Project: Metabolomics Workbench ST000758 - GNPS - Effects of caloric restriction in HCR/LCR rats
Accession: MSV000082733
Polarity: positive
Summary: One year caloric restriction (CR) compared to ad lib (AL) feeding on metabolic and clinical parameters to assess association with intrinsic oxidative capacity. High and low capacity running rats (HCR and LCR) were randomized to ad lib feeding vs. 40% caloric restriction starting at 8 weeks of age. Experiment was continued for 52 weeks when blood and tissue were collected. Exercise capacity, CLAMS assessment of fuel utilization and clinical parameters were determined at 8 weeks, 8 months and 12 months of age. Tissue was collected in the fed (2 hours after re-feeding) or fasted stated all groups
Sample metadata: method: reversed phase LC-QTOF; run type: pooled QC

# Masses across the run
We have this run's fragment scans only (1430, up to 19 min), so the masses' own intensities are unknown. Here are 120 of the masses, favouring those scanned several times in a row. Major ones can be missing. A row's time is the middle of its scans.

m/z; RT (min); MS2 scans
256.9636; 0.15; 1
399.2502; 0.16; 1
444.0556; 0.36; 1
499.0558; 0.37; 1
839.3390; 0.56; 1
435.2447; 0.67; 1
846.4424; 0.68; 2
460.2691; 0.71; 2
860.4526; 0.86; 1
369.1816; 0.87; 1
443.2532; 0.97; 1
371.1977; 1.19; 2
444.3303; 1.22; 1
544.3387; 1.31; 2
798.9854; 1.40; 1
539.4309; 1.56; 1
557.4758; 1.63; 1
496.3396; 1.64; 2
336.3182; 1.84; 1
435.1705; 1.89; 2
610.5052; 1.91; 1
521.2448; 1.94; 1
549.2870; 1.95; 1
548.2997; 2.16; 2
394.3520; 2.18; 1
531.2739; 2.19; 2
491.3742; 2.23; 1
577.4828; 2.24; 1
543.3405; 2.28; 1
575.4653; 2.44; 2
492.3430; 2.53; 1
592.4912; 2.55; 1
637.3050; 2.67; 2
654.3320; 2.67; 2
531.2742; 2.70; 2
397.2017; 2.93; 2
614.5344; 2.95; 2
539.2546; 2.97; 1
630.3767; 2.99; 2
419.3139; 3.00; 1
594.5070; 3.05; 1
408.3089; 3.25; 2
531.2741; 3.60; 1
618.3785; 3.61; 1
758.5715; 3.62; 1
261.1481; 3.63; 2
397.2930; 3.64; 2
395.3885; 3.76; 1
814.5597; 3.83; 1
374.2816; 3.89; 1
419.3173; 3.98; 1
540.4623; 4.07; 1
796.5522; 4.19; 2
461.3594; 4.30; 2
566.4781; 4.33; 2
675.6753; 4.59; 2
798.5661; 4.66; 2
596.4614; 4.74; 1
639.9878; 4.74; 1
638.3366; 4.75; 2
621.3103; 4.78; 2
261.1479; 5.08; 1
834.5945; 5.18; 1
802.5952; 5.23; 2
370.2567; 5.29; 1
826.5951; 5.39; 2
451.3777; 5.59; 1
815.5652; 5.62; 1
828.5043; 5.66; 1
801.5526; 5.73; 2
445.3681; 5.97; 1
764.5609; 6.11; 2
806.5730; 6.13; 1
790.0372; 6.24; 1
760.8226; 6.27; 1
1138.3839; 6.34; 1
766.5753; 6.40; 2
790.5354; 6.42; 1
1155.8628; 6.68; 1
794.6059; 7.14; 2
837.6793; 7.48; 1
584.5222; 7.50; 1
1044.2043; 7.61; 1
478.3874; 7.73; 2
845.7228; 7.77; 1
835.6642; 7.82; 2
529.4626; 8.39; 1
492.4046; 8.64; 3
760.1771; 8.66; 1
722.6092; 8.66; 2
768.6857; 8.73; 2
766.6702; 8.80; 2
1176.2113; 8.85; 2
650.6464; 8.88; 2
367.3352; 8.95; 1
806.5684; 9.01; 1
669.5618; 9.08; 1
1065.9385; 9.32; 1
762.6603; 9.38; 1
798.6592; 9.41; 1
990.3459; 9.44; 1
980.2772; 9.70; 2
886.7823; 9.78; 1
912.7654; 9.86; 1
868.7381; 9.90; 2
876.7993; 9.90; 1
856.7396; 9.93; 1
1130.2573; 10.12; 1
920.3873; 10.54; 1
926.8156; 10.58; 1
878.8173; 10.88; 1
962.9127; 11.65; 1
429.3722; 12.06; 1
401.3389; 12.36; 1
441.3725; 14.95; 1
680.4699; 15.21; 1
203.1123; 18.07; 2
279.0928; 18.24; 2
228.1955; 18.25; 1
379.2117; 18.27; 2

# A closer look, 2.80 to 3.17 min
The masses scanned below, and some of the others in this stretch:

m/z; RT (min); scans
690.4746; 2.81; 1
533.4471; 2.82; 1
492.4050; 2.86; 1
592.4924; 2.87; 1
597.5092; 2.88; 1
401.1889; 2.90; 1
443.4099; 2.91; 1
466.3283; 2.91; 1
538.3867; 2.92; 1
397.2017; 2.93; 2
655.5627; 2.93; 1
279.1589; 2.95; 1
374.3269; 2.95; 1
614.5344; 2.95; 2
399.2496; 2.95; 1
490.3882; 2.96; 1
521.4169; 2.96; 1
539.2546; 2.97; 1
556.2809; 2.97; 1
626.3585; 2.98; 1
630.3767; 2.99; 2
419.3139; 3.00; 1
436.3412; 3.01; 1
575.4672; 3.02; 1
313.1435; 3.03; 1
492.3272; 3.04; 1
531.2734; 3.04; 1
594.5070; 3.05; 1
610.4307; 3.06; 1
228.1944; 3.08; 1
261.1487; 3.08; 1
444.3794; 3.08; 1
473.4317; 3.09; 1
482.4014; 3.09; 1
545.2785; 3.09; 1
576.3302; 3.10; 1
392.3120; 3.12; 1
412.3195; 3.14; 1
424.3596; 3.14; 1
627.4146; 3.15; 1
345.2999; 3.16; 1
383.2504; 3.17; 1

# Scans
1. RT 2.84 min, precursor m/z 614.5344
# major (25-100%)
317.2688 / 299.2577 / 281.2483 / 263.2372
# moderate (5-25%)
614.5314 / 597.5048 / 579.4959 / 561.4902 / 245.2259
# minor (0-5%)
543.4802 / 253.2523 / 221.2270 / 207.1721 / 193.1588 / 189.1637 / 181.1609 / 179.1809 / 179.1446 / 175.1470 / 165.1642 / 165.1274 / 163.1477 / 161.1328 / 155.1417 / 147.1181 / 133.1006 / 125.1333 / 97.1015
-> Likely formula C36H68O6 ([M+NH4]+, ion C36H72NO6+).
Peak formulas, by exact mass: 245.2259 C18H29+ | 263.2372 C18H31O+ | 281.2483 C18H33O2+ | 299.2577 C18H35O3+ | 317.2688 C18H37O4+ | 561.4902 C36H65O4+ loss of 2 H2O + NH3 | 579.4959 C36H67O5+ loss of H2O + NH3 | 614.5314 C36H72NO6+ precursor

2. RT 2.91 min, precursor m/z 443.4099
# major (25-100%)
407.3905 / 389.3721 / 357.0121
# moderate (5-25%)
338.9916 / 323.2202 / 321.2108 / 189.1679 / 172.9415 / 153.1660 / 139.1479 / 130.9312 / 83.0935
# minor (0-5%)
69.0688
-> Tentative composition C27H55O4+.

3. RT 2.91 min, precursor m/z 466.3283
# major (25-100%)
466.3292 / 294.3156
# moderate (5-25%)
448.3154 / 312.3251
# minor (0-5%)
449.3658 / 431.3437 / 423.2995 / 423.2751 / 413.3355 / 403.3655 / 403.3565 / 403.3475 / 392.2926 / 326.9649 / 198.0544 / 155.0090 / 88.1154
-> Likely formula C23H48NO6P ([M+H]+, ion C23H49NO6P+). Likely class: Glycerophospholipids.
Peak formulas, by exact mass: 294.3156 C20H40N+ | 312.3251 C20H42NO+ | 392.2926 C20H43NO4P+ loss of C3H6O2 | 466.3292 C23H49NO6P+ precursor

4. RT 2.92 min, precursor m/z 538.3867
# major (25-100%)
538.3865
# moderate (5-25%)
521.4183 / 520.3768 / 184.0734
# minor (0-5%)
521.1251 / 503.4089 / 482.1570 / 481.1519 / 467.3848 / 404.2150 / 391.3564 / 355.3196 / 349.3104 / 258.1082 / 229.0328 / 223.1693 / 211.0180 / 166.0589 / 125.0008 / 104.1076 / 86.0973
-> LPC 19:0, C27H56NO7P, [M+H]+; lysophosphatidylcholine by its class-specific fragments.
Peak formulas, by exact mass: 86.0973 C5H12N+ | 104.1076 C5H14NO+ | 125.0008 C2H6O4P+ | 184.0734 C5H15NO4P+ | 223.1693 C14H23O2+ | 355.3196 C22H43O3+ | 467.3848 C25H56O5P+ loss of C2HNO2 | 520.3768 C27H55NO6P+ loss of H2O | 538.3865 C27H57NO7P+ precursor

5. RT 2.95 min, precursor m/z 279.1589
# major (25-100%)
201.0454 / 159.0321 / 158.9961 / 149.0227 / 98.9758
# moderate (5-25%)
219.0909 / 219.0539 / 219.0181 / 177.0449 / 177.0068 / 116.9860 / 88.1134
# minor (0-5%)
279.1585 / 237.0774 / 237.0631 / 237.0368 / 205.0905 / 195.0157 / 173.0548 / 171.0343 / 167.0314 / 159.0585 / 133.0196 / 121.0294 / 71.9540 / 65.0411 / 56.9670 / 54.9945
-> Likely calcium adduct ion: CaC10H27N2O4+.

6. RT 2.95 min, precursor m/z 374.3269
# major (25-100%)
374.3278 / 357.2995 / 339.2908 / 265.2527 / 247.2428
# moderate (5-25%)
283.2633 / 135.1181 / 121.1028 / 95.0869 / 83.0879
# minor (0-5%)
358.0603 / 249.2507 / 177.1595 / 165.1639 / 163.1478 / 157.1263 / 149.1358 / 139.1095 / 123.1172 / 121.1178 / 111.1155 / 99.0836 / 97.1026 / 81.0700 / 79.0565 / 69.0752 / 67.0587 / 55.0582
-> [M+NH4]+ of MG 18:1, C21H40O4.
Peak formulas, by exact mass: 163.1478 C12H19+ | 247.2428 C18H31+ | 265.2527 C18H33O+ | 283.2633 C18H35O2+ loss of C3H9NO2 | 339.2908 C21H39O3+ loss of H2O + NH3 | 357.2995 C21H41O4+ loss of NH3 | 374.3278 C21H44NO4+ precursor

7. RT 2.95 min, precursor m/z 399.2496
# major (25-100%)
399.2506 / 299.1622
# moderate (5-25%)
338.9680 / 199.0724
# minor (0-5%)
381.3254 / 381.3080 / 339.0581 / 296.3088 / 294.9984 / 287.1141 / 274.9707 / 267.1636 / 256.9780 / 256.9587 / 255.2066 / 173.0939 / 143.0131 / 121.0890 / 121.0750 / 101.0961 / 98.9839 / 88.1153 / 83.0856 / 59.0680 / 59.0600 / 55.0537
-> Tentatively Tri(butoxyethyl)phosphate, CCCCOCCOP(=O)(OCCOCCCC)OCCOCCCC (C18H39O7P, [M+H]+). Likely class: Organic phosphoric acids and derivatives.
Candidates for C18H39O7P [M+H]+, with the chance of each: Tri(butoxyethyl)phosphate, CCCCOCCOP(=O)(OCCOCCCC)OCCOCCCC, p=65% | tris[1-(2-methylpropoxy)ethyl] phosphate, CC(C)COC(C)OP(=O)(OC(C)OCC(C)C)OC(C)OCC(C)C, p=9% | something else, p=26%
Peak formulas, by exact mass: 55.0537 C4H7+ | 83.0856 C6H11+ | 101.0961 C6H13O+ | 199.0724 C6H16O5P+ | 299.1622 C12H28O6P+ | 399.2506 C18H40O7P+ precursor

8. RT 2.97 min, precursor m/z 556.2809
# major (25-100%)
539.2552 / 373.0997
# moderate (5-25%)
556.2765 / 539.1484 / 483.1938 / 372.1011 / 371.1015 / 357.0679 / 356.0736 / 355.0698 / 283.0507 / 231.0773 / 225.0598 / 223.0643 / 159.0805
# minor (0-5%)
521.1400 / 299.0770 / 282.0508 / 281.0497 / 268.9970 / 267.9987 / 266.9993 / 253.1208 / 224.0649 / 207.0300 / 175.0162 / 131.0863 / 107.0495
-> Precursor loses NH3 to 539.2552. Ranked ion formulas (unconfirmed): C30H42N3O5S+ 0.13. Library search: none.

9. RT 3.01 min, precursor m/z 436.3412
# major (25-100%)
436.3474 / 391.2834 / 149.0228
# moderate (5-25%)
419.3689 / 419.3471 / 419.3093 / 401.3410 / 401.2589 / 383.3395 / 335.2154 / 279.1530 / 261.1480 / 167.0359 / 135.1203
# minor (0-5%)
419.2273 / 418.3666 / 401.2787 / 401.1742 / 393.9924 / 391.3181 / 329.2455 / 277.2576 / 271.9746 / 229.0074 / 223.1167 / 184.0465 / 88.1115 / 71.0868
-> Precursor loses C2H7N to 391.2834. Low-mass fragments fit 88.1115 C5H14N+. Formula: undetermined. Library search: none.

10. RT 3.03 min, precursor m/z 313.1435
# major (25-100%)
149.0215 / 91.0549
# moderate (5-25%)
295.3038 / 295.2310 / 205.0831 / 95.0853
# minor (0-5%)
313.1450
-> The ion is C19H21O4+. A better scan would help confirm this.

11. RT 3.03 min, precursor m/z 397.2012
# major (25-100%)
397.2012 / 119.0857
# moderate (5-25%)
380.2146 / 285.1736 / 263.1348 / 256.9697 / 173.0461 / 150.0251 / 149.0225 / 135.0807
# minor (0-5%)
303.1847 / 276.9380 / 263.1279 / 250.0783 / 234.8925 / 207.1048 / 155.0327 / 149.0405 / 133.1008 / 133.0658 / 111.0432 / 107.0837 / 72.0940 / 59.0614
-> Tentative composition C24H29O5+. A better scan would help confirm this.

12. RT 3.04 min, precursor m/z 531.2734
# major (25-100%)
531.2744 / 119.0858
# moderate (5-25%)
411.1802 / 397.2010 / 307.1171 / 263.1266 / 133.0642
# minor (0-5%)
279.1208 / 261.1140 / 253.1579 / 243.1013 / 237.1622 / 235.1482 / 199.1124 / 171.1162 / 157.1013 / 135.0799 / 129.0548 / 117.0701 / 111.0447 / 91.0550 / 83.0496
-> Tentative composition C33H39O6+. Another ion of the same compound would help confirm this.
Peak formulas, by exact mass: 119.0858 C9H11+ | 133.0642 C9H9O+ | 235.1482 C18H19+ | 263.1266 C15H19O4+ | 307.1171 C16H19O6+ | 397.2010 C24H29O5+ | 411.1802 C24H27O6+ | 531.2744 C33H39O6+ precursor

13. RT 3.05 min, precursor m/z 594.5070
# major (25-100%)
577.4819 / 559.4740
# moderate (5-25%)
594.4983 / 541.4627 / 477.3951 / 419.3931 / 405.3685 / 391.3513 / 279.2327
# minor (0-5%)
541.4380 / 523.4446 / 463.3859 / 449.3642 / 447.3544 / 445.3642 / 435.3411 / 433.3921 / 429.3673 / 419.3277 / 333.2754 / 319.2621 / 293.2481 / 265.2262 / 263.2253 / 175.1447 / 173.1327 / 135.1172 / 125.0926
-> Likely formula C36H64O5 ([M+NH4]+, ion C36H68NO5+).
Peak formulas, by exact mass: 279.2327 C18H31O2+ | 477.3951 C30H53O4+ | 541.4627 C36H61O3+ loss of 2 H2O + NH3 | 559.4740 C36H63O4+ loss of H2O + NH3 | 577.4819 C36H65O5+ loss of NH3

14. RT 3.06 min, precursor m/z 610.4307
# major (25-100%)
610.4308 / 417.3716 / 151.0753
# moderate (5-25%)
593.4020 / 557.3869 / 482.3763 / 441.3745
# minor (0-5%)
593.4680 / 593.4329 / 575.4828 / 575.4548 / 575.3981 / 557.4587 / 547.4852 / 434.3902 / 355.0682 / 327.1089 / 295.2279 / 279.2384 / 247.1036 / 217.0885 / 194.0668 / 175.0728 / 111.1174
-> Likely formula C34H56O8 ([M+NH4]+, ion C34H60NO8+). Likely class: Prenol lipids.
Candidates for C34H56O8 [M+NH4]+, with the chance of each: Cc1c(OC2OC(C(=O)O)C(O)C(O)C2O)cc2c(c1C)OC(C)(CCCC(C)CCCC(C)CCCC(C)C)CC2 (in silico), p=19% | something else, p=81%
Peak formulas, by exact mass: 151.0753 C9H11O2+ | 417.3716 C28H49O2+ | 441.3745 C30H49O2+ | 482.3763 C32H50O3+• | 557.3869 C34H53O6+ loss of 2 H2O + NH3 | 593.4020 C34H57O8+ loss of NH3 | 610.4308 C34H60NO8+ precursor

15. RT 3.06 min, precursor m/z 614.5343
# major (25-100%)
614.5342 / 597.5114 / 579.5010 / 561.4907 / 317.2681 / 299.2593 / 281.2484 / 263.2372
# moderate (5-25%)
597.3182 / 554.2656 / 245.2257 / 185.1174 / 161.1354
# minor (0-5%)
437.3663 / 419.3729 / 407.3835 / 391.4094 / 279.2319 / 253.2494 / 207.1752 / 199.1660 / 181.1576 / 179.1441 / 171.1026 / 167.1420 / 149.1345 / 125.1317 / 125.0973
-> Likely formula C36H68O6 ([M+NH4]+, ion C36H72NO6+).
Peak formulas, by exact mass: 171.1026 C9H15O3+ | 179.1441 C12H19O+ | 185.1174 C10H17O3+ | 245.2257 C18H29+ | 263.2372 C18H31O+ | 281.2484 C18H33O2+ | 299.2593 C18H35O3+ | 317.2681 C18H37O4+ | 561.4907 C36H65O4+ loss of 2 H2O + NH3 | 579.5010 C36H67O5+ loss of H2O + NH3 | 597.5114 C36H69O6+ loss of NH3 | 614.5342 C36H72NO6+ precursor

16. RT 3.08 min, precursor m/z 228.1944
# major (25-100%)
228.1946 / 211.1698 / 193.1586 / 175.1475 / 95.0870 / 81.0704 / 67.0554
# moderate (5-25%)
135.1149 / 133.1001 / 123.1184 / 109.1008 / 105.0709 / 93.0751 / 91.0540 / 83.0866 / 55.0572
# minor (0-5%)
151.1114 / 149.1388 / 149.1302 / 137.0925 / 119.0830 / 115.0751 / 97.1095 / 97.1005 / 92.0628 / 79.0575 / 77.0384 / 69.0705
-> The ion is C13H26NO2+. Likely class: Fatty Acyls.
Peak formulas, by exact mass: 69.0705 C5H9+ | 77.0384 C6H5+ | 81.0704 C6H9+ | 83.0866 C6H11+ | 91.0540 C7H7+ | 97.1005 C7H13+ | 105.0709 C8H9+ | 109.1008 C8H13+ | 115.0751 C6H11O2+ | 175.1475 C13H19+ loss of 2 H2O + NH3 | 193.1586 C13H21O+ loss of H2O + NH3 | 211.1698 C13H23O2+ loss of NH3 | 228.1946 C13H26NO2+ precursor

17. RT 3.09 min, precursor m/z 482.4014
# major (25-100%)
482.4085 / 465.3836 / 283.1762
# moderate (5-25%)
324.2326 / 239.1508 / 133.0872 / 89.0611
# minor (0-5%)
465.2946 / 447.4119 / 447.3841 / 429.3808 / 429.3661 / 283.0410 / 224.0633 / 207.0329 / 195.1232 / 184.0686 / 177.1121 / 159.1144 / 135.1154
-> Likely formula C25H52O7 ([M+NH4]+, ion C25H56NO7+). A better scan would help confirm this.
Candidates for C25H52O7 [M+NH4]+, with the chance of each: CCCCCCCCCCCCCOCCOCCOCCOCCOCCOCCO, p=18% | CCCCCCCCCCCC(C)OCCOCCOCCOCCOCCOCCO (in silico), p=7% | something else, p=75%
Peak formulas, by exact mass: 195.1232 C8H19O5+ | 239.1508 C10H23O6+ | 283.1762 C12H27O7+ | 482.4085 C25H56NO7+ precursor

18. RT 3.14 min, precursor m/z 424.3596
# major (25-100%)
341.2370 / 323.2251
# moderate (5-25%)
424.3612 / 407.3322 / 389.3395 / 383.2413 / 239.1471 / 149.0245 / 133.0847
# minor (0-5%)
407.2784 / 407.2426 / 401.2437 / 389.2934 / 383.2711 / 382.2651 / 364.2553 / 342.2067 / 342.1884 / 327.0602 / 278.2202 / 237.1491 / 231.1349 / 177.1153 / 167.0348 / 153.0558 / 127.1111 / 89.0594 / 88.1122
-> Tentative composition C22H50NO6+. Some main peaks are unassigned, so the spectrum may be mixed.

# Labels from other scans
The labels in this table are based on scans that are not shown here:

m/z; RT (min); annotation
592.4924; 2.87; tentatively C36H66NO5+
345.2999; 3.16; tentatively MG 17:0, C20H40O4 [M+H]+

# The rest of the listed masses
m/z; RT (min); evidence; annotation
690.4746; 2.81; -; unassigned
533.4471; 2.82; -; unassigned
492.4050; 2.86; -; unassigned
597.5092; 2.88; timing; probably [M+H]+ of the molecule that gives 614.5344 (C36H68O6)
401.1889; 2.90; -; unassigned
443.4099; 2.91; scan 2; tentatively C27H55O4+
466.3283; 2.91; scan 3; probably C23H48NO6P [M+H]+
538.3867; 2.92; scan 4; LPC 19:0, C27H56NO7P [M+H]+
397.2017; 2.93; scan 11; tentatively C24H29O5+
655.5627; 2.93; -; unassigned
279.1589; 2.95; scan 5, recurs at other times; probably a calcium adduct ion (perhaps background, or a peak's tail)
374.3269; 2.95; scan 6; MG 18:1, C21H40O4 [M+NH4]+
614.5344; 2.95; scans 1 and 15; probably C36H68O6 [M+NH4]+
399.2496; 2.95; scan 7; tentatively Tri(butoxyethyl)phosphate, C18H39O7P [M+H]+, usually a lab contaminant
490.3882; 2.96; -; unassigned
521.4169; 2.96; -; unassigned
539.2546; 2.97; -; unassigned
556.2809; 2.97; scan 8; unassigned
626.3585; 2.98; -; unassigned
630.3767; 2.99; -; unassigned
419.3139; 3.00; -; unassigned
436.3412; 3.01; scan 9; unassigned
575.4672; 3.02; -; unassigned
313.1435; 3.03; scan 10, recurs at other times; probably C19H21O4+ (perhaps background, or a peak's tail)
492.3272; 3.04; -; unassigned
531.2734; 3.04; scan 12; tentatively C33H39O6+
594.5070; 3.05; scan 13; probably C36H64O5 [M+NH4]+
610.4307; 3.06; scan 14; probably C34H56O8 [M+NH4]+
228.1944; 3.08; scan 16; C13H26NO2+
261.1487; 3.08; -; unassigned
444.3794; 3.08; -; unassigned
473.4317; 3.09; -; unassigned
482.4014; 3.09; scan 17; probably C25H52O7 [M+NH4]+
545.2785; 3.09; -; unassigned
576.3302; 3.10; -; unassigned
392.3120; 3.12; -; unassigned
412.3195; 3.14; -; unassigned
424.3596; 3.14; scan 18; tentatively C22H50NO6+ (the spectrum may be mixed)
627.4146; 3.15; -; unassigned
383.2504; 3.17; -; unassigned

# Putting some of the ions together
- At 2.95 min, 2 masses probably come from one molecule, C36H68O6: 614.5344 [M+NH4]+ and 597.5092 [M+H]+.